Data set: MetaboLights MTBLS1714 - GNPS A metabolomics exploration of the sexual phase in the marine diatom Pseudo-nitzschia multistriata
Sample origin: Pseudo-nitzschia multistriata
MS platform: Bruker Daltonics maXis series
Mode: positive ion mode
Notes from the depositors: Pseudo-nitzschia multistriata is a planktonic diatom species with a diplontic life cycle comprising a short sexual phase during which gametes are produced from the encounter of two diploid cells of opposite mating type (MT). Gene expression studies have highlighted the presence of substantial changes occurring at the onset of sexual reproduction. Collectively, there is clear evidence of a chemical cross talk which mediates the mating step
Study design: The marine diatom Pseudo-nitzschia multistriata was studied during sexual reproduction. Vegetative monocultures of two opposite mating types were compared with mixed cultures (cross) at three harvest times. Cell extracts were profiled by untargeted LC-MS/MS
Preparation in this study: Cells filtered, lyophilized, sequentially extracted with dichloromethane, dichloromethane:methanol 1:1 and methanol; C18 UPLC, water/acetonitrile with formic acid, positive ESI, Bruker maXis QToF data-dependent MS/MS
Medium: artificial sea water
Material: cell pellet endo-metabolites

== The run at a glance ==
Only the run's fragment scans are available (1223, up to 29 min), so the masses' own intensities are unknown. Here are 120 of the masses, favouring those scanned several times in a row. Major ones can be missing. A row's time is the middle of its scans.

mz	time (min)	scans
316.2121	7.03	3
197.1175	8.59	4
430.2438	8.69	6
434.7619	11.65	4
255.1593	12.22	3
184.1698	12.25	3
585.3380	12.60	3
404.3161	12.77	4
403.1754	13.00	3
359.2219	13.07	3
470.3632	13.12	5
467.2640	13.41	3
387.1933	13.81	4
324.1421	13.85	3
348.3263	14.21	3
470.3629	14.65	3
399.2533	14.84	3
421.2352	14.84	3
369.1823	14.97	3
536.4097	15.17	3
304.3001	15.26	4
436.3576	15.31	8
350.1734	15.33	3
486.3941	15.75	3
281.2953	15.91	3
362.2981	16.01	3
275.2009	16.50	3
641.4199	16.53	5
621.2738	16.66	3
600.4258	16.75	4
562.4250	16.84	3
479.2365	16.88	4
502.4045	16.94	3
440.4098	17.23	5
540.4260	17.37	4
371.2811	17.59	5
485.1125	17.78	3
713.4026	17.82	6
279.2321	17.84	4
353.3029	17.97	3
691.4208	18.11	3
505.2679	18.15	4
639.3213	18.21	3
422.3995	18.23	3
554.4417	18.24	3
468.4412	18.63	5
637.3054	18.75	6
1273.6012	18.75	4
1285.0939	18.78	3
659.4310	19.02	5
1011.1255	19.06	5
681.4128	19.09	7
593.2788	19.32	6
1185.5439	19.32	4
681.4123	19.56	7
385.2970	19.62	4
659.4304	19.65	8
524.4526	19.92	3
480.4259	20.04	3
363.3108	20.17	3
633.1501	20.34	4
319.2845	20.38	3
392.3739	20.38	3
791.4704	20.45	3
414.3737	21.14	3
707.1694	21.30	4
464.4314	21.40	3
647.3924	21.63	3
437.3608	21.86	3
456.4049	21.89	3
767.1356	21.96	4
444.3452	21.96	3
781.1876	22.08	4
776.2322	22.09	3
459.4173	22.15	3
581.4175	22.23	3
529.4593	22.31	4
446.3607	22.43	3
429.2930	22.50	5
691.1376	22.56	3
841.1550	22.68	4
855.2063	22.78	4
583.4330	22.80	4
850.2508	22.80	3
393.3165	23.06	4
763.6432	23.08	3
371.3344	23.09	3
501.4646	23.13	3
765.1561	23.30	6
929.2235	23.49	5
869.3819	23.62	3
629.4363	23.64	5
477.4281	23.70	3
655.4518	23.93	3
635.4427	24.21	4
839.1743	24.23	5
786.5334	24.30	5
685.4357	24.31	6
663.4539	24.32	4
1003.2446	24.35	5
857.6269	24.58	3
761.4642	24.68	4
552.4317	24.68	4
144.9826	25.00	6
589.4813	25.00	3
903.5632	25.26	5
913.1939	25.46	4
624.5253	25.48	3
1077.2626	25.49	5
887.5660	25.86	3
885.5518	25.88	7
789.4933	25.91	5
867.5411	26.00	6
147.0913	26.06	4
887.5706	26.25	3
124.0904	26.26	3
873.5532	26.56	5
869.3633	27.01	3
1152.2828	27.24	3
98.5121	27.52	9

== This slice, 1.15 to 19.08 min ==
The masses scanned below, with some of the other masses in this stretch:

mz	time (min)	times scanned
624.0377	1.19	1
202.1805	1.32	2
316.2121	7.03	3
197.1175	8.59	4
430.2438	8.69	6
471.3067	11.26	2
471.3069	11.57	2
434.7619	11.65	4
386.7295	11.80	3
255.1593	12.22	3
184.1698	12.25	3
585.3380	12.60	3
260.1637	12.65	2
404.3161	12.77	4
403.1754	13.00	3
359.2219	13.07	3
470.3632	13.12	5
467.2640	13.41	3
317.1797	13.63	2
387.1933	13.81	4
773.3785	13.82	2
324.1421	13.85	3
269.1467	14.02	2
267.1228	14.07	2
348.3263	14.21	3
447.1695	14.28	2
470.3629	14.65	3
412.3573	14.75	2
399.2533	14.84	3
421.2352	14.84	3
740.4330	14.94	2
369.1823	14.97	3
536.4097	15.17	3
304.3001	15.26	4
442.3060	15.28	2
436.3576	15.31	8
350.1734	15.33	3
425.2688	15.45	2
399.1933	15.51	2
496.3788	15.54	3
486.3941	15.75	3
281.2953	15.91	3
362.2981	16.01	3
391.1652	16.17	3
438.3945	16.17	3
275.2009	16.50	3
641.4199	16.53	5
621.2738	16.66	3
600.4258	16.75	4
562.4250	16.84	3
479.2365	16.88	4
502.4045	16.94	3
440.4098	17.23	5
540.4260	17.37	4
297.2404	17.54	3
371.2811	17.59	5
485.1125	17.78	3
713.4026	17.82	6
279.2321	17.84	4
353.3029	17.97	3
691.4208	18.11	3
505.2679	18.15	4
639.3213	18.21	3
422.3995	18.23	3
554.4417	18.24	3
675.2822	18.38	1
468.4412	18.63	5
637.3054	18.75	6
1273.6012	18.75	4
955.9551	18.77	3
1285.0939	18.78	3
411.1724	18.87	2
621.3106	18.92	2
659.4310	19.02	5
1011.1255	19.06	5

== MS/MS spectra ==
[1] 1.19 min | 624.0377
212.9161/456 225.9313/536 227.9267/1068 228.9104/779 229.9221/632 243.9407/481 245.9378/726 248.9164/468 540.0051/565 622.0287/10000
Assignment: Reads as inorganic or metal-containing ion. (p = 0.80)

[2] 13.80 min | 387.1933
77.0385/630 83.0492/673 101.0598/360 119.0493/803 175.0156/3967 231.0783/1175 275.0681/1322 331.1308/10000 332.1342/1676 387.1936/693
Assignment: Best ion formula, uncertain: C21H27N2O5+. A better scan would help confirm this.

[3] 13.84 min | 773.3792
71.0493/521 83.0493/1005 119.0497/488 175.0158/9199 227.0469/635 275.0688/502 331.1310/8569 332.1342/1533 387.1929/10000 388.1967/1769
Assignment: Possibly a dimer of the ion at 387.1929. Fragments with one fitting formula: 83.0493 C5H7O+, 71.0493 C4H7O+.

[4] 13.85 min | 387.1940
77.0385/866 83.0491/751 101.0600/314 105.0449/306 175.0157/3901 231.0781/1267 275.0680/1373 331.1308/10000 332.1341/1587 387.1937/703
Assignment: Candidate ion formulas, none certain: C19H32O6P+ 0.09. Mass differences fit C4H8 to 331.1308. Fragments with one fitting formula: 83.0491 C5H7O+, 77.0385 C6H5+.

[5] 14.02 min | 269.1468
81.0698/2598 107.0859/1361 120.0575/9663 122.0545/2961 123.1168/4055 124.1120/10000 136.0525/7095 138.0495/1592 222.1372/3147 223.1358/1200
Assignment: Fragments with one fitting formula: 124.1120 C8H14N+, 81.0698 C6H9+.

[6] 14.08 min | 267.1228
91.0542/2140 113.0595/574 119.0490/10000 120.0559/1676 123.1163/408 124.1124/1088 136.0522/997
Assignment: C14H19O5+; most likely C14H18O5 as [M+H]+. No structure assigned. (p = 0.82).
Assigned peaks: 91.0542 C7H7+ | 113.0595 C6H9O2+ | 119.0490 C8H7O+ | 123.1163 C9H15+

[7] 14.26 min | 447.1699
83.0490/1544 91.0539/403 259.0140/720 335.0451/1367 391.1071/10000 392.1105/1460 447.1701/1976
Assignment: Candidate ion formulas, none certain: C21H27N4O5S+ 0.58; C29H23N2O3+ 0.19. If right, neutral C21H26N4O5S, [M+H]+. Under C21H27N4O5S+: fragments: 391.1071 C17H19N4O5S+, 335.0451 C13H11N4O5S+, 259.0140 C7H7N4O5S+, 91.0539 C7H7+, 83.0490 C5H7O+. Mass differences fit C4H8 to 391.1071.

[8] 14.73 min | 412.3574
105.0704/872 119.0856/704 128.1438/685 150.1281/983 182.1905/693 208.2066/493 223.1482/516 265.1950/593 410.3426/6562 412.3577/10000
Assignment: The ion is C28H46NO+.

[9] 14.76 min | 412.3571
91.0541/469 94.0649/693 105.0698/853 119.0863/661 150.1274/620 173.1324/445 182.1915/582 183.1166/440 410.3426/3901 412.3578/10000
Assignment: The ion is C28H46NO+. (p = 0.99).
Assigned peaks: 91.0541 C7H7+ | 94.0649 C6H8N+ | 105.0698 C8H9+ | 119.0863 C9H11+ | 150.1274 C10H16N+ | 173.1324 C13H17+ | 182.1915 C12H24N+ | 183.1166 C14H15+ | 412.3578 C28H46NO+ precursor
Chance of each structure for C28H45NO [M+H]+: 0.09 CC1CCC2C(C)C3C(CC4C5CC=C6CC(O)CCC6(C)C5CC(C)C43C)N2C1 | 0.05 CCCCCCCCNC(=O)C=C(C)C=CC=C(C)C=CC1=C(C)CCCC1(C)C (in silico) | 0.03 CCC1=C(N2CCCCC2)C2(C)CCC3C(C(CC)C=C4CC(O)CCC43C)C2C1 | 0.83 none of these

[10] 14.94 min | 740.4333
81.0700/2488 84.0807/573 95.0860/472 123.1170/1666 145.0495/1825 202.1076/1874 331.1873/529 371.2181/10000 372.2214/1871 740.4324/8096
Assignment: Candidate ion formulas, none certain: C37H62N3O12+ 0.09. Fragments with one fitting formula: 123.1170 C9H15+, 84.0807 C5H10N+, 81.0700 C6H9+.

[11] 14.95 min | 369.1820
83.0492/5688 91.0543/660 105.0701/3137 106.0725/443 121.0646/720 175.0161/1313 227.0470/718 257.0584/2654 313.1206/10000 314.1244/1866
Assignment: Best ion formula, uncertain: C21H25N2O4+. A better scan would help confirm this.

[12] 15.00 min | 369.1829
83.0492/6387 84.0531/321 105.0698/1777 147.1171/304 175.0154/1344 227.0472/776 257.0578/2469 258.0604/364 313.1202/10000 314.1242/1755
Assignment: Best ion formula, uncertain: C21H25N2O4+.

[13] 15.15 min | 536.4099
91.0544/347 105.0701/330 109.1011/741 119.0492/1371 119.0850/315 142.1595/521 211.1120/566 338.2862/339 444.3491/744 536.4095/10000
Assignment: Best ion formula, uncertain: C35H54NO3+. (p = 0.77).
Assigned peaks: 91.0544 C7H7+ | 105.0701 C8H9+ | 109.1011 C8H13+ | 119.0492 C8H7O+ | 119.0850 C9H11+ | 142.1595 C9H20N+ | 211.1120 C15H15O+ | 444.3491 C28H46NO3+ | 536.4095 C35H54NO3+ precursor

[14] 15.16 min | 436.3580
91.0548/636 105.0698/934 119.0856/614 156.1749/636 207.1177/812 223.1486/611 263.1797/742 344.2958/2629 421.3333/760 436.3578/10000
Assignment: Candidate ion formulas, none certain: C30H46NO+ 0.88. Under C30H46NO+: assigned product ions: 344.2958 C23H38NO+, 263.1797 C20H23+, 223.1486 C17H19+, 207.1177 C16H15+, 156.1749 C10H22N+, 119.0856 C9H11+, 105.0698 C8H9+, 91.0548 C7H7+.

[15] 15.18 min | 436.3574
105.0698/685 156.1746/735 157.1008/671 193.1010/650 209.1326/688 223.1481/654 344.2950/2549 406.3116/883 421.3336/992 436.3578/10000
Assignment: Candidate ion formulas, none certain: C30H46NO+ 0.87. Under C30H46NO+: assigned ions: 406.3116 C28H40NO+, 344.2950 C23H38NO+, 223.1481 C17H19+, 209.1326 C16H17+, 193.1010 C15H13+, 157.1008 C12H13+, 156.1746 C10H22N+, 105.0698 C8H9+.

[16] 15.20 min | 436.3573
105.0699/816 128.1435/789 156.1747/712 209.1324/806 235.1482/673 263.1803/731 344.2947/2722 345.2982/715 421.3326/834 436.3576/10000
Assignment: Fragments with one fitting formula: 156.1747 C10H22N+, 128.1435 C8H18N+, 105.0699 C8H9+.

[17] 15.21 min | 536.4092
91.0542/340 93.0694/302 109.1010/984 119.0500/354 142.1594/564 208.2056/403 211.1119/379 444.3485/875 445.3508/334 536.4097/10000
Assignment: Best ion formula, uncertain: C35H54NO3+. (p = 0.77).
Assigned peaks: 91.0542 C7H7+ | 93.0694 C7H9+ | 109.1010 C8H13+ | 119.0500 C8H7O+ | 142.1594 C9H20N+ | 208.2056 C14H26N+ | 211.1119 C15H15O+ | 444.3485 C28H46NO3+ | 536.4097 C35H54NO3+ precursor

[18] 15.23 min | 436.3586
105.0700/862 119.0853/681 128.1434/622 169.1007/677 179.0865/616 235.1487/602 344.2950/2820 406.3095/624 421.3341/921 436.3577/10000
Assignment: Candidate ion formulas, none certain: C30H46NO+ 0.39. Fragments with one fitting formula: 128.1434 C8H18N+, 119.0853 C9H11+, 105.0700 C8H9+.

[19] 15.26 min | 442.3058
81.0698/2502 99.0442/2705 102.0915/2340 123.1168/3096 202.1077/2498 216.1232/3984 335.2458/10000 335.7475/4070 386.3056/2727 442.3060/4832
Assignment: Fragments with one fitting formula: 123.1168 C9H15+, 102.0915 C5H12NO+, 99.0442 C5H7O2+, 81.0698 C6H9+.

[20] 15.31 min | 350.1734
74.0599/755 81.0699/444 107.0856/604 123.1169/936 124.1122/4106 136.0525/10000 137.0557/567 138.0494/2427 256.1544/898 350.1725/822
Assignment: Fragments with one fitting formula: 124.1122 C8H14N+, 123.1169 C9H15+, 107.0856 C8H11+, 74.0599 C3H8NO+.

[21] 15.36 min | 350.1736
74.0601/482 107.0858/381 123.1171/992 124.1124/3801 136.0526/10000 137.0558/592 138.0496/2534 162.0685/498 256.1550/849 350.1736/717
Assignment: Fragments with one fitting formula: 124.1124 C8H14N+, 123.1171 C9H15+.

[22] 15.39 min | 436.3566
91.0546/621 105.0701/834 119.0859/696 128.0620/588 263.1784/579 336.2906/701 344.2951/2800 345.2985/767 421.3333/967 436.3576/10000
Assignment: Candidate ion formulas, none certain: C30H46NO+ 0.41. Fragments with one fitting formula: 119.0859 C9H11+, 105.0701 C8H9+, 91.0546 C7H7+. Possible markers: 91.0546 (benzyl or tropylium).

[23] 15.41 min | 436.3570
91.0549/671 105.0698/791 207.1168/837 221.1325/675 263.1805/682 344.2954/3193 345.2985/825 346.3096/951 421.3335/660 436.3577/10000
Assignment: Candidate ion formulas, none certain: C30H46NO+ 0.63. Under C30H46NO+: fragment formulas: 344.2954 C23H38NO+, 263.1805 C20H23+, 221.1325 C17H17+, 207.1168 C16H15+, 105.0698 C8H9+, 91.0549 C7H7+.

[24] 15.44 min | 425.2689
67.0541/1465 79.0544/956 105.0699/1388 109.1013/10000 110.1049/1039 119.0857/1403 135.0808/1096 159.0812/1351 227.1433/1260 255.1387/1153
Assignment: Tentatively Apo-10a(2)-fucoxanthinal, CC(C=CC=O)=CC=CC=C(C)C=CC=C(C)C(=O)CC12OC1(C)CC(O)CC2(C)C or a related isomer (C27H36O4, [M+H]+). (p = 0.51).
Assigned peaks: 67.0541 C5H7+ | 79.0544 C6H7+ | 105.0699 C8H9+ | 109.1013 C8H13+ | 119.0857 C9H11+ | 135.0808 C9H11O+ | 159.0812 C11H11O+ | 227.1433 C16H19O+ | 255.1387 C17H19O2+
Chance of each structure for C27H36O4 [M+H]+: 0.40 Apo-10a(2)-fucoxanthinal, CC(C=CC=O)=CC=CC=C(C)C=CC=C(C)C(=O)CC12OC1(C)CC(O)CC2(C)C | 0.05 CC(C=CC=O)=CC=CC=C(C)C=CC=C(C)C(=O)CC(=O)C1(C)CC(O)CC1(C)C (in silico) | 0.55 none of these

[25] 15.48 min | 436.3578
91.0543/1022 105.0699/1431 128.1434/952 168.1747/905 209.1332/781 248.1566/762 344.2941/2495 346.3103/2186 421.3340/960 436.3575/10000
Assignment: Candidate ion formulas, none certain: C30H46NO+ 0.86. Under C30H46NO+: assigned ions: 346.3103 C23H40NO+, 344.2941 C23H38NO+, 209.1332 C16H17+, 168.1747 C11H22N+, 128.1434 C8H18N+, 105.0699 C8H9+, 91.0543 C7H7+.

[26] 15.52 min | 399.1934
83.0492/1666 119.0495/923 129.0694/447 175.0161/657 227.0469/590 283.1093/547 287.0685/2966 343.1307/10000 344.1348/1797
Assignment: Candidate ion formulas, none certain: C20H32O6P+ 0.60; C25H28NaO3+ 0.13. If right, neutral C20H31O6P, [M+H]+. Under C20H32O6P+: peaks explained: 343.1307 C16H24O6P+, 287.0685 C12H16O6P+, 283.1093 C14H20O4P+, 227.0469 C10H12O4P+, 175.0161 C6H8O4P+, 129.0694 C10H9+, 119.0495 C8H7O+, 83.0492 C5H7O+. Mass differences fit C4H8 to 343.1307.

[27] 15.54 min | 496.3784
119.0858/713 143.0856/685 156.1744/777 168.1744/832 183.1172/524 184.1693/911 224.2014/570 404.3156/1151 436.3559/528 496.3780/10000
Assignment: Best ion formula, uncertain: C32H50NO3+. (p = 0.82).
Assigned peaks: 119.0858 C9H11+ | 143.0856 C11H11+ | 156.1744 C10H22N+ | 168.1744 C11H22N+ | 183.1172 C14H15+ | 184.1693 C11H22NO+ | 224.2014 C14H26NO+ | 404.3156 C25H42NO3+ | 496.3780 C32H50NO3+ precursor

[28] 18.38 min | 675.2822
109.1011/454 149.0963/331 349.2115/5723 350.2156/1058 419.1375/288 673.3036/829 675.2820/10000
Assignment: Fragments with one fitting formula: 149.0963 C10H13O+, 109.1011 C8H13+.

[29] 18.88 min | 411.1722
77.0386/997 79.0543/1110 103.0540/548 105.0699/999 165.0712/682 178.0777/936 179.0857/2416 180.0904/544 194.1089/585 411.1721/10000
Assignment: C24H28O4P+; most likely C24H27O4P as [M+H]+. No structure assigned. (p = 0.96).
Assigned peaks: 77.0386 C6H5+ | 79.0543 C6H7+ | 103.0540 C8H7+ | 105.0699 C8H9+ | 178.0777 C14H10+• | 179.0857 C14H11+ | 194.1089 C15H14+• | 411.1721 C24H28O4P+ precursor
Chance of each structure for C24H27O4P [M+H]+: 0.27 tris(3,5-dimethylphenyl) phosphate, Cc1cc(C)cc(OP(=O)(Oc2cc(C)cc(C)c2)Oc2cc(C)cc(C)c2)c1 | 0.19 tris(2,4-dimethylphenyl) phosphate, Cc1ccc(OP(=O)(Oc2ccc(C)cc2C)Oc2ccc(C)cc2C)c(C)c1 | 0.09 tris(3,4-dimethylphenyl) phosphate, Cc1ccc(OP(=O)(Oc2ccc(C)c(C)c2)Oc2ccc(C)c(C)c2)cc1C | 0.08 tris(2,6-dimethylphenyl) phosphate, Cc1cccc(C)c1OP(=O)(Oc1c(C)cccc1C)Oc1c(C)cccc1C | 0.06 tris(2,5-dimethylphenyl) phosphate, Cc1ccc(C)c(OP(=O)(Oc2cc(C)ccc2C)Oc2cc(C)ccc2C)c1 | 0.31 none of these

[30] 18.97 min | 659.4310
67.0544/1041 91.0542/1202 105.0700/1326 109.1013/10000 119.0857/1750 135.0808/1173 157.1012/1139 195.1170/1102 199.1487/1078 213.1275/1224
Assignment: Fucoxanthin, C42H58O6, [M+H]+, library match (level 2). SMILES CC(=O)OC1CC(C)(C)C(=C=CC(C)=CC=CC(C)=CC=CC=C(C)C=CC=C(C)C(=O)CC23OC2(C)CC(O)CC3(C)C)C(C)(O)C1.
Assigned peaks: 67.0544 C5H7+ | 91.0542 C7H7+ | 105.0700 C8H9+ | 109.1013 C8H13+ | 119.0857 C9H11+ | 135.0808 C9H11O+ | 157.1012 C12H13+ | 195.1170 C15H15+ | 199.1487 C15H19+ | 213.1275 C15H17O+

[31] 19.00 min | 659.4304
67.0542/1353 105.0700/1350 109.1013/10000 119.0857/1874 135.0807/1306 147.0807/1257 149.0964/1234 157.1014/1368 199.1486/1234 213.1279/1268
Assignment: [M+H]+, C42H58O6, CC(=O)OC1CC(C)(C)C(=C=CC(C)=CC=CC(C)=CC=CC=C(C)C=CC=C(C)C(=O)CC23OC2(C)CC(O)CC3(C)C)C(C)(O)C1, Fucoxanthin [level 2].
Assigned peaks: 67.0542 C5H7+ | 105.0700 C8H9+ | 109.1013 C8H13+ | 119.0857 C9H11+ | 135.0807 C9H11O+ | 147.0807 C10H11O+ | 149.0964 C10H13O+ | 157.1014 C12H13+ | 199.1486 C15H19+ | 213.1279 C15H17O+

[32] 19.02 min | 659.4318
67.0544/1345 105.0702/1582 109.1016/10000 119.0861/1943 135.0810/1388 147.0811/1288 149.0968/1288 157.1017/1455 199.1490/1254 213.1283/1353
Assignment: Level 2: Fucoxanthin | C42H58O6 | [M+H]+ | CC(=O)OC1CC(C)(C)C(=C=CC(C)=CC=CC(C)=CC=CC=C(C)C=CC=C(C)C(=O)CC23OC2(C)CC(O)CC3(C)C)C(C)(O)C1.
Assigned peaks: 67.0544 C5H7+ | 105.0702 C8H9+ | 109.1016 C8H13+ | 119.0861 C9H11+ | 135.0810 C9H11O+ | 147.0811 C10H11O+ | 149.0968 C10H13O+ | 157.1017 C12H13+ | 199.1490 C15H19+ | 213.1283 C15H17O+

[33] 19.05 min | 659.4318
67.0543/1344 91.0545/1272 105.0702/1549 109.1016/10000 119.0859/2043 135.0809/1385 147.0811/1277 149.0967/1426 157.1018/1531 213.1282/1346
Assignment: [M+H]+ of Fucoxanthin (C42H58O6); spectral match. CC(=O)OC1CC(C)(C)C(=C=CC(C)=CC=CC(C)=CC=CC=C(C)C=CC=C(C)C(=O)CC23OC2(C)CC(O)CC3(C)C)C(C)(O)C1.
Assigned peaks: 67.0543 C5H7+ | 91.0545 C7H7+ | 105.0702 C8H9+ | 109.1016 C8H13+ | 119.0859 C9H11+ | 135.0809 C9H11O+ | 147.0811 C10H11O+ | 149.0967 C10H13O+ | 157.1018 C12H13+ | 213.1282 C15H17O+

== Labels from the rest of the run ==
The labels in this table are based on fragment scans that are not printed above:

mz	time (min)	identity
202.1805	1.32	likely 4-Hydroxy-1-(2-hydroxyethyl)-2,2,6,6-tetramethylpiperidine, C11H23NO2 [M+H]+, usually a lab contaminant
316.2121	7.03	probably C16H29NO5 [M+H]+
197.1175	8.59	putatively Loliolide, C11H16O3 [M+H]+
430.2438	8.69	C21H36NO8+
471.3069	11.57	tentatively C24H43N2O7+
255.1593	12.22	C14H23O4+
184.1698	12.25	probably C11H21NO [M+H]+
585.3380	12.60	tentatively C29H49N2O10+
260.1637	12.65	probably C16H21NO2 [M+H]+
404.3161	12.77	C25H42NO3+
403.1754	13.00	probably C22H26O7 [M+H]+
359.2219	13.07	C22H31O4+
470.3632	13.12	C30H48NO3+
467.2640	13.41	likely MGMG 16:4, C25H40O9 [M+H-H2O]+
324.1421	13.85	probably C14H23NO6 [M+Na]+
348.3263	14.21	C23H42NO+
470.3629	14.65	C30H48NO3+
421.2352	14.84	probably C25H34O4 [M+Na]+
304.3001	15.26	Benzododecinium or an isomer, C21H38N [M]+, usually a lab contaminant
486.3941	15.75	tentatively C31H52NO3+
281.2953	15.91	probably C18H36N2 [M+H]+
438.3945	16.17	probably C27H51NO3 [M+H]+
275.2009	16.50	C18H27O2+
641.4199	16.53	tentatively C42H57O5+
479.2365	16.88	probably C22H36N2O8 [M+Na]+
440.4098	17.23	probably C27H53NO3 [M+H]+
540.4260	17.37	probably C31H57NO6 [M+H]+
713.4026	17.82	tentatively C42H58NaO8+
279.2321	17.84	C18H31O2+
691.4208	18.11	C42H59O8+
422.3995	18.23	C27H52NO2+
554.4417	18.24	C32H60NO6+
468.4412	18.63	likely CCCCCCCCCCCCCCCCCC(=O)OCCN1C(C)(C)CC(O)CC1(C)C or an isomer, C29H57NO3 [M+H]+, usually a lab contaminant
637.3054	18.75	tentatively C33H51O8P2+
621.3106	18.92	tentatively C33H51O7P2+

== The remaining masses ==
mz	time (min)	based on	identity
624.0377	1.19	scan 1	probably an inorganic or metal-containing ion
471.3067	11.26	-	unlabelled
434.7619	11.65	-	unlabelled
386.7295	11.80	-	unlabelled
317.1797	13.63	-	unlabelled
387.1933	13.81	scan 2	tentatively C21H27N2O5+
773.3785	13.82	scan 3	unlabelled
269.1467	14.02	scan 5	unlabelled
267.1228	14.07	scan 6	probably C14H18O5 [M+H]+
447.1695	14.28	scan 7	unlabelled
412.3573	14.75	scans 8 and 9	probably C28H46NO+
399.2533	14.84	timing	probably [M+H]+ of the molecule that gives 421.2352 (C25H34O4)
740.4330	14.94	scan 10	unlabelled
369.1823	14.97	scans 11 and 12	tentatively C21H25N2O4+
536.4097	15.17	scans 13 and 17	tentatively C35H54NO3+
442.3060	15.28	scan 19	unlabelled
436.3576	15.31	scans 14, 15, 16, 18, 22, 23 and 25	unlabelled
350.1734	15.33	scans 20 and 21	unlabelled
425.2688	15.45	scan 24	tentatively Apo-10a(2)-fucoxanthinal or an isomer, C27H36O4 [M+H]+
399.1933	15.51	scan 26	unlabelled
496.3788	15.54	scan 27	tentatively C32H50NO3+
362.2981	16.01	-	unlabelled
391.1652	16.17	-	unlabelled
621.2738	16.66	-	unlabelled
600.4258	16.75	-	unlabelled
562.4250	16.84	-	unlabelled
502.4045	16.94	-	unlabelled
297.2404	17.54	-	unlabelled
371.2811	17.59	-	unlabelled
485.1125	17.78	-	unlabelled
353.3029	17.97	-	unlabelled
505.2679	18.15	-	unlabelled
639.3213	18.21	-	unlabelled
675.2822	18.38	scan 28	unlabelled
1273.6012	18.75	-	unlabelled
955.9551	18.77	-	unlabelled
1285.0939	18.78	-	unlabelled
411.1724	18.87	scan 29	probably C24H27O4P [M+H]+
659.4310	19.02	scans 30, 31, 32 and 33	putatively Fucoxanthin, C42H58O6 [M+H]+
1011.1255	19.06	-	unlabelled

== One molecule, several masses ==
- At 14.84 min, 2 masses probably come from one molecule, C25H34O4: 421.2352 [M+Na]+ and 399.2533 [M+H]+.